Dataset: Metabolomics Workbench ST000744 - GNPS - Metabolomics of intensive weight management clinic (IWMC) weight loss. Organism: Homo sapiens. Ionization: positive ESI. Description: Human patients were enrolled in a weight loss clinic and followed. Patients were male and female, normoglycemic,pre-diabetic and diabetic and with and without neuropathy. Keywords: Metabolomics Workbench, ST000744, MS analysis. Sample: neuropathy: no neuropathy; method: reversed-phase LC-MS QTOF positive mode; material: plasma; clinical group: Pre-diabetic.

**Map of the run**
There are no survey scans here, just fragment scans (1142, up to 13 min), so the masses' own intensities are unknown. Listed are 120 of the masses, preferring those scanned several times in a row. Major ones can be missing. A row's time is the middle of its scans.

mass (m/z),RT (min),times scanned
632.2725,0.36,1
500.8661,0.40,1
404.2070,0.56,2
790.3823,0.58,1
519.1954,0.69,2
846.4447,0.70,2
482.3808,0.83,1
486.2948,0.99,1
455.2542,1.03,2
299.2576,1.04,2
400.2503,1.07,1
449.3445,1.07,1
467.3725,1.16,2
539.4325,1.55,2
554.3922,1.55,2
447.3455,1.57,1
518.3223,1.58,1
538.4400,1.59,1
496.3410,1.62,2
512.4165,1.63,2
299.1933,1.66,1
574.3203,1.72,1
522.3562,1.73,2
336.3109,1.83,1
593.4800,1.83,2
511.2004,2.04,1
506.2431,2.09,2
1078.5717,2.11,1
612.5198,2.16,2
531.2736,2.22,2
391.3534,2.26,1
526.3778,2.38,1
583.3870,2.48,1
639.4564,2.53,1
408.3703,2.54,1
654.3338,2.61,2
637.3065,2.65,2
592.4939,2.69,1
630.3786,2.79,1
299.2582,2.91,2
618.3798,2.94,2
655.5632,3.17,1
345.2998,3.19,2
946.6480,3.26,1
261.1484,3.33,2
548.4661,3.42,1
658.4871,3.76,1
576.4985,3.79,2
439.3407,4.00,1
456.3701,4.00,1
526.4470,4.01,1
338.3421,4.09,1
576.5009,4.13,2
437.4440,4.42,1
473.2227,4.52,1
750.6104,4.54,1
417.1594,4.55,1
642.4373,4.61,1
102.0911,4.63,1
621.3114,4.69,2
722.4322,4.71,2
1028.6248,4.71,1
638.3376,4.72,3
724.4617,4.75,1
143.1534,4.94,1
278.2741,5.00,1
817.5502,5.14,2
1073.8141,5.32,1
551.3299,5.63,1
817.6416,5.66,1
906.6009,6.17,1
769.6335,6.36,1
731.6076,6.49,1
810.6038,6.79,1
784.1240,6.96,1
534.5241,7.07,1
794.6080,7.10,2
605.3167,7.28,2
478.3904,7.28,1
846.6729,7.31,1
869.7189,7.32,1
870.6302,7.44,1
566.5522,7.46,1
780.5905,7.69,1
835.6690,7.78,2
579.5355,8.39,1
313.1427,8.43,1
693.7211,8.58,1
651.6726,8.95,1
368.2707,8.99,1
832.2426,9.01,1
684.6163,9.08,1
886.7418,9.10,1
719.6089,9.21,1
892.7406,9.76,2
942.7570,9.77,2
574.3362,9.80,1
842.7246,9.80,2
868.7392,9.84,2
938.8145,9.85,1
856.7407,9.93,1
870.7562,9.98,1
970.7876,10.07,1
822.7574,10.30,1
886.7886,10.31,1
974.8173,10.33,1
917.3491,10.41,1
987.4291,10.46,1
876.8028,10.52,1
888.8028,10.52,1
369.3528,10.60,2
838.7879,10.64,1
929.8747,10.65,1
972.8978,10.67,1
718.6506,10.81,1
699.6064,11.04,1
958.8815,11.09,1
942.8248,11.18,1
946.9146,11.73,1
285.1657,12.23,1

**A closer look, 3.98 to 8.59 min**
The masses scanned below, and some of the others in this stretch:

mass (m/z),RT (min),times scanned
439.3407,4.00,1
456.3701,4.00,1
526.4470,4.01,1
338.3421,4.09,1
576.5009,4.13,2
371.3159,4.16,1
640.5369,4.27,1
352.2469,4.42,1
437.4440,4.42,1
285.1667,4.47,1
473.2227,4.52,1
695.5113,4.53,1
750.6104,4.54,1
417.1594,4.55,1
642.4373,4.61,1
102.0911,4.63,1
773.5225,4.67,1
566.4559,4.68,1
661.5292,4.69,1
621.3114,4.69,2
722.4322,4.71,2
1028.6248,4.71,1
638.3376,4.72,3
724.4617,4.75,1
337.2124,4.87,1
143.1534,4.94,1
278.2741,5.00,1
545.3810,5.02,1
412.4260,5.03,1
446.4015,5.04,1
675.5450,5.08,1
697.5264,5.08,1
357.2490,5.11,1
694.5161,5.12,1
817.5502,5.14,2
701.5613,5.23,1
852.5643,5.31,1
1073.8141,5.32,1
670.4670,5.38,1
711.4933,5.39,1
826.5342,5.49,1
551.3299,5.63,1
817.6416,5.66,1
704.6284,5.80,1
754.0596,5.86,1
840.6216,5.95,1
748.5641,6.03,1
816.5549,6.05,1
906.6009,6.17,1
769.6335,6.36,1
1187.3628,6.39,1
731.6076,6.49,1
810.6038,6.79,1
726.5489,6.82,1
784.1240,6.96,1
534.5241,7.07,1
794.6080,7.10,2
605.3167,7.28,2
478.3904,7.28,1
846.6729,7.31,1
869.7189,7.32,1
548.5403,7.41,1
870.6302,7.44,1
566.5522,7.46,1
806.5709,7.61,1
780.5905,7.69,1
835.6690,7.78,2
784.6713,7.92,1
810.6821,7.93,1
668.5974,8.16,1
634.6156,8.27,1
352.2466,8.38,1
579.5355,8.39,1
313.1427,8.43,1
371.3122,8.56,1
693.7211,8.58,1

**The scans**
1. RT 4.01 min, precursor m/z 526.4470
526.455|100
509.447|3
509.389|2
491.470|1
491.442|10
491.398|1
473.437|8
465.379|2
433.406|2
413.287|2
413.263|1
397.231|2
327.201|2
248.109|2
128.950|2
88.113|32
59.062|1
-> Fragments with one fitting formula: 88.113 C5H14N+. Candidate ion formulas, none certain: C31H60NO5+ 0.23. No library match.

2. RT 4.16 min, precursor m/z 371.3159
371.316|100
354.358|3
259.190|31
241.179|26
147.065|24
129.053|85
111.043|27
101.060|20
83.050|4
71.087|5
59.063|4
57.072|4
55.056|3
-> [M+H]+ of Di(2-ethylhexyl) adipate (C22H42O4); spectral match. C(C)CCC(CC)COC(=O)CCCCC(=O)OCC(CC)CCCC.
Peaks: 371.316 C22H43O4+ (precursor); 259.190 C14H27O4+ (piece *OC(=O)CCCCC(=O)OCC(CC)CCCC); 241.179 C14H25O3+ (piece *C(=O)CCCCC(=O)OCC(CC)CCCC); 147.065 C6H11O4+; 111.043 C6H7O2+; 101.060 C5H9O2+; 83.050 C5H7O+

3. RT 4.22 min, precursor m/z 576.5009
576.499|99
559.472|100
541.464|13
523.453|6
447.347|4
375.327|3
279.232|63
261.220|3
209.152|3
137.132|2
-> Likely formula C36H62O4 ([M+NH4]+, ion C36H66NO4+). Estimated probability 0.98.
Peaks: 576.499 C36H66NO4+ (precursor); 559.472 C36H63O4+ (NH3 lost); 541.464 C36H61O3+ (H2O + NH3 lost); 523.453 C36H59O2+ (2 H2O + NH3 lost); 447.347 C28H47O4+; 279.232 C18H31O2+

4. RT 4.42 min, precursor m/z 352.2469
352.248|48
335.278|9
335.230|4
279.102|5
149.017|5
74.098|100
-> Tentative composition C20H34NO4+. This scan alone may not settle the call.

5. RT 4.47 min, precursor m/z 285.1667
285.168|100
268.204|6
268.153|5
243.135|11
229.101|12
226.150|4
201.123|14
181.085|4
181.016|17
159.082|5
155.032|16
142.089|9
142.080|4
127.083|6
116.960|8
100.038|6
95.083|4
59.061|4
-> Fragments with one fitting formula: 59.061 C2H7N2+. No formula scored well. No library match.

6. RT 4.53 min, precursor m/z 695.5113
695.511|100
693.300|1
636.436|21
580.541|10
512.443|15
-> Lipid SM 32:2;O2 (C37H73N2O6P, [M+Na]+); chains and positions are not fixed. Estimated probability 0.96.
Peaks: 695.511 C37H73N2NaO6P+ (precursor); 636.436 C34H64NNaO6P+ (C3H9N lost); 512.443 C32H59NNaO2+

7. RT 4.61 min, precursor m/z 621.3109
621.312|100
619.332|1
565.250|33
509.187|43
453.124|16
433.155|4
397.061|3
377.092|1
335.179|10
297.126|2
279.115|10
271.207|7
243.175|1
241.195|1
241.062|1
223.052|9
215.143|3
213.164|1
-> Likely formula C33H50O7P2 ([M+H]+, ion C33H51O7P2+). Estimated probability 0.95.
Peaks: 621.312 C33H51O7P2+ (precursor); 565.250 C29H43O7P2+ (C4H8 lost); 509.187 C25H35O7P2+; 453.124 C21H27O7P2+; 433.155 C19H31O7P2+; 397.061 C17H19O7P2+; 279.115 C15H20O3P+; 271.207 C19H27O+; 223.052 C11H12O3P+; 215.143 C15H19O+

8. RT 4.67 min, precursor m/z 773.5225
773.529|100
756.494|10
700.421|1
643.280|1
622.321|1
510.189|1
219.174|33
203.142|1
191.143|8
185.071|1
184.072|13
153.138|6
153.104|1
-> Neutral losses: NH3 to 756.494. Fragments with one fitting formula: 153.138 C9H17N2+. No formula scored well. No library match.

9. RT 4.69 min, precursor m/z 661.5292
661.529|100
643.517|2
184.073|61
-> Likely formula C36H73N2O6P ([M+H]+, ion C36H74N2O6P+). Estimated probability 0.99.
Peaks: 661.529 C36H74N2O6P+ (precursor); 184.073 C5H15NO4P+

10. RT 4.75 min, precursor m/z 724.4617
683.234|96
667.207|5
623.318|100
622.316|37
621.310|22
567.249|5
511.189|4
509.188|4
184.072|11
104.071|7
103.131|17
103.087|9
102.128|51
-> Fragments with one fitting formula: 104.071 C4H10NO2+, 103.087 C4H11N2O+, 102.128 C6H16N+. No formula scored well. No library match.

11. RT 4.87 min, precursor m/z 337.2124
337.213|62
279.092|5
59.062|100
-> Tentative composition C18H29N2O4+. Much of the strong signal is not assigned to this ion.

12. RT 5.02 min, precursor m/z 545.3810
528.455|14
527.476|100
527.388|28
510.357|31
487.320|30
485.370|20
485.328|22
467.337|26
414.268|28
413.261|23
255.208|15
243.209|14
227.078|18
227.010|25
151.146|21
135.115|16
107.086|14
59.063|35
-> Fragments with one fitting formula: 107.086 C8H11+. No formula scored well. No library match.

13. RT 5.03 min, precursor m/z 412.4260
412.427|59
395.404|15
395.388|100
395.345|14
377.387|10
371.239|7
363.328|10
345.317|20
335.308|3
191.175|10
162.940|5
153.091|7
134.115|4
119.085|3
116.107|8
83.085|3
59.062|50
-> Neutral losses: H2O + NH3 to 377.387. Fragments with one fitting formula: 116.107 C6H14NO+. No formula scored well. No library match.

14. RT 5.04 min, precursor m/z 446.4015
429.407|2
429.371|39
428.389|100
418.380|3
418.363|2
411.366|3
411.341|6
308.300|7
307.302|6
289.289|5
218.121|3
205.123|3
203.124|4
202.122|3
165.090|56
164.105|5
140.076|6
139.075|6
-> Neutral losses: H2O to 428.389. Candidate ion formulas, none certain: C29H52NO2+ 0.94. Top candidate: [M+H]+ of C29H51NO2. If C29H52NO2+: assigned ions: 429.371 C29H49O2+, 428.389 C29H50NO+, 289.289 C21H37+, 165.090 C10H13O2+, 139.075 C8H11O2+. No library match.

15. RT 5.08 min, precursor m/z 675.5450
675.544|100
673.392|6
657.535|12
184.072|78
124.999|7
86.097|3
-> Level 3: SM 32:1;O2 | C37H75N2O6P | [M+H]+. Only the total of carbons and double bonds is known.
Peaks: 675.544 C37H76N2O6P+ (precursor); 657.535 C37H74N2O5P+ (H2O lost); 124.999 C2H6O4P+

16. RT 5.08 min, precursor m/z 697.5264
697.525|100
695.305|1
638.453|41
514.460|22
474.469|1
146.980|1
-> Appears at about the same time as scan 15, and together they fit one molecule, C37H75N2O6P, as [M+H]+ there and [M+Na]+ here. Lipid SM 32:1;O2 (C37H75N2O6P, [M+Na]+); chains and positions are not fixed. Estimated probability 0.96.
Peaks: 697.525 C37H75N2NaO6P+ (precursor); 638.453 C34H66NNaO6P+ (C3H9N lost)

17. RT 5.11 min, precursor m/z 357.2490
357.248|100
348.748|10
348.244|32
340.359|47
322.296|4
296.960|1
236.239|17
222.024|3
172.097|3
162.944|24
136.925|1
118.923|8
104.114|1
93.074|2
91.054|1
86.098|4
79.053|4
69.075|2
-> Fragments with one fitting formula: 172.097 C8H14NO3+, 79.053 C6H7+. No formula scored well. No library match.

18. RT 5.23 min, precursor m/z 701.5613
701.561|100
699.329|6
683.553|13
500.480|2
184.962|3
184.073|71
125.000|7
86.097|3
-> Fragments are those of a sphingomyelin. Mass fits SM 34:2;O2, C39H77N2O6P, as [M+H]+.
Peaks: 701.561 C39H78N2O6P+ (precursor); 683.553 C39H76N2O5P+ (H2O lost); 184.073 C5H15NO4P+; 125.000 C2H6O4P+

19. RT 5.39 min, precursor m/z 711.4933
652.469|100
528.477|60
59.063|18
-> Tentative composition C42H67N2O7+. This ion alone may not settle the call. Estimated probability 0.70.
Peaks: 652.469 C41H64O6+•; 528.477 C35H62NO2+

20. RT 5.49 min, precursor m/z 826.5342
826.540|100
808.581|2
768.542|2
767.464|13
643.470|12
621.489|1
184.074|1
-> Likely formula C46H78NO8P ([M+Na]+, ion C46H78NNaO8P+). Estimated probability 0.99. Class: Glycerophospholipids.
Peaks: 826.540 C46H78NNaO8P+ (precursor); 767.464 C43H69NaO8P+ (C3H9N lost)

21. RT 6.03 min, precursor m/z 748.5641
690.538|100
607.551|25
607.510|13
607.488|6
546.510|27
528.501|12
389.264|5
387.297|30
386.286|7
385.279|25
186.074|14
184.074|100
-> Tentative composition C44H79NO6P+. This scan alone may not settle the call. Estimated probability 0.70.
Peaks: 690.538 C42H75O5P+•; 607.510 C41H67O3+; 607.488 C37H68O4P+; 386.286 C28H36N+; 184.074 C5H15NO4P+

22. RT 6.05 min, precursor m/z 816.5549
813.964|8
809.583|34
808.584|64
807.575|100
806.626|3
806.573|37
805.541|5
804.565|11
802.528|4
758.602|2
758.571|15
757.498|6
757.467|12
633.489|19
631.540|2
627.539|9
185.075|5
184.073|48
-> Tentative composition C45H80NNaO8P+. This spectrum alone may not be enough to confirm it.

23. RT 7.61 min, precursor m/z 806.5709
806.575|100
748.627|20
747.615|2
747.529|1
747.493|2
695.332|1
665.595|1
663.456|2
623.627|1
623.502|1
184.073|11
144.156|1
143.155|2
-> Tentative composition C46H81NO8P+. This spectrum alone may not be enough to confirm it.

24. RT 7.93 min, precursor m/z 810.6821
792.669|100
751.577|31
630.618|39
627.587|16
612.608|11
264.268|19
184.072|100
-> Neutral losses: H2O to 792.669, C6H12O6 to 630.618. No formula scored well. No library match.

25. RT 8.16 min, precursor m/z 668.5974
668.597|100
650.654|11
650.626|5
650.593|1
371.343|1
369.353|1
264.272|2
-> Composition C42H79NNaO3+; not identified further. This ion alone may not settle the call.

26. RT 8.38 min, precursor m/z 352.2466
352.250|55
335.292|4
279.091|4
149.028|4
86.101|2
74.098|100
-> Tentative composition C20H34NO4+. This scan alone may not settle the call.

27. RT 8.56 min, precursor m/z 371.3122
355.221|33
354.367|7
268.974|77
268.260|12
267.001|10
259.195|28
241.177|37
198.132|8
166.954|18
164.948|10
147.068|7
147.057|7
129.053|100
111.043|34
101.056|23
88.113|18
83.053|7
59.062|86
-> Fragments with one fitting formula: 88.113 C5H14N+. No formula scored well. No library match.

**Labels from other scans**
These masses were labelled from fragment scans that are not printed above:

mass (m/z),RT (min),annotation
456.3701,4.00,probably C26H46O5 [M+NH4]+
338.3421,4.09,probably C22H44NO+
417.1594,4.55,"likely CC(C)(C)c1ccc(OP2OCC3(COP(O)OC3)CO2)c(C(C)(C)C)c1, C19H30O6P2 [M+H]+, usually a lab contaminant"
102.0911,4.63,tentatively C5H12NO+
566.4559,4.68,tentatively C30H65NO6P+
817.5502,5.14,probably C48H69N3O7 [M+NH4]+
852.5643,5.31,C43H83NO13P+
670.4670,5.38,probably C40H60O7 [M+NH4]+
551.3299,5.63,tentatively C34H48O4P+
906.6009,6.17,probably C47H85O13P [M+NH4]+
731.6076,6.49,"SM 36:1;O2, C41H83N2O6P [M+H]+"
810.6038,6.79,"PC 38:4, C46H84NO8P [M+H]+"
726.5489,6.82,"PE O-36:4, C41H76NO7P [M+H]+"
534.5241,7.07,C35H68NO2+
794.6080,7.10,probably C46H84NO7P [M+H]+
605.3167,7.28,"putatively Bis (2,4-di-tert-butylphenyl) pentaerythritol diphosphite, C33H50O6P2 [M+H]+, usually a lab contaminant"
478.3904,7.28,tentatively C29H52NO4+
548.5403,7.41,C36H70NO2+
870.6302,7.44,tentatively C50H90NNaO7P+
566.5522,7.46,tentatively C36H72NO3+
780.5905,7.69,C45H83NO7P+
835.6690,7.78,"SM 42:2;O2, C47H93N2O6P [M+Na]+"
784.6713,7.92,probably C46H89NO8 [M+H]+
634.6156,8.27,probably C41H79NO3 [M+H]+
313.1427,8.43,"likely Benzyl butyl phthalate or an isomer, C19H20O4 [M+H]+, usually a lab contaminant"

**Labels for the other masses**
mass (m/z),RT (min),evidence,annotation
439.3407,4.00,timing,probably [M+H]+ of the molecule that gives 456.3701 (C26H46O5)
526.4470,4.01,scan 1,unknown
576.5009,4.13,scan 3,probably C36H62O4 [M+NH4]+
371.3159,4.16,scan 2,"putatively Di(2-ethylhexyl) adipate, C22H42O4 [M+H]+, usually a lab contaminant"
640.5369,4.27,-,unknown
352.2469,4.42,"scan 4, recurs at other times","tentatively C20H34NO4+ (perhaps background, or a peak's tail)"
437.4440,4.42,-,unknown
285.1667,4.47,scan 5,unknown
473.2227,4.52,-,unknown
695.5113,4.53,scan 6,"SM 32:2;O2, C37H73N2O6P [M+Na]+"
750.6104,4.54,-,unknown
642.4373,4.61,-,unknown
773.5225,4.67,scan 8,unknown
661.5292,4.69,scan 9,probably C36H73N2O6P [M+H]+
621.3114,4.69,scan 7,probably C33H50O7P2 [M+H]+
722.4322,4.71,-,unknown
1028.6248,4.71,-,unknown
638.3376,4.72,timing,probably [M+NH4]+ of the molecule that gives 621.3114 (C33H50O7P2)
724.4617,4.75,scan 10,unknown
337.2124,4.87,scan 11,tentatively C18H29N2O4+ (the spectrum may be mixed)
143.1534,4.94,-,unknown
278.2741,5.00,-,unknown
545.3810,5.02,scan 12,unknown
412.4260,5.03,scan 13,unknown
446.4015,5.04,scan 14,unknown
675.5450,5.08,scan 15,"SM 32:1;O2, C37H75N2O6P [M+H]+"
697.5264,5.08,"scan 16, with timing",probably [M+Na]+ of the molecule that gives 675.5450 (SM 32:1;O2)
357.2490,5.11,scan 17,unknown
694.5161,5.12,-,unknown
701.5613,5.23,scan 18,"SM 34:2;O2, C39H77N2O6P [M+H]+"
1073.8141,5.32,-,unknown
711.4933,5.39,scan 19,tentatively C42H67N2O7+
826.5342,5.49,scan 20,probably C46H78NO8P [M+Na]+
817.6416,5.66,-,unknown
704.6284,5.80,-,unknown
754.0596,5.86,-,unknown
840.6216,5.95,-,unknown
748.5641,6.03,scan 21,tentatively C44H79NO6P+
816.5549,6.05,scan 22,tentatively C45H80NNaO8P+
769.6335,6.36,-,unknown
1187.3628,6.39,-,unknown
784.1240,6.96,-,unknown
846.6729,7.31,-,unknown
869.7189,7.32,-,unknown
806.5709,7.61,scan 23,tentatively C46H81NO8P+
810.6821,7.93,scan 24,unknown
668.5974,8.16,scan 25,probably C42H79NNaO3+
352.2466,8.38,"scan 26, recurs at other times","tentatively C20H34NO4+ (perhaps background, or a peak's tail)"
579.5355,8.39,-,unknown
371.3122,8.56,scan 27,unknown
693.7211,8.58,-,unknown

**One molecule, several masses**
- At 4.00 min, 2 masses probably come from one molecule, C26H46O5: 456.3701 [M+NH4]+ and 439.3407 [M+H]+.
- At 4.69 min, 2 masses probably come from one molecule, C33H50O7P2: 621.3114 [M+H]+ and 638.3376 [M+NH4]+.
- At 5.08 min, 2 masses probably come from one molecule, SM 32:1;O2 (C37H75N2O6P): 675.5450 [M+H]+ and 697.5264 [M+Na]+.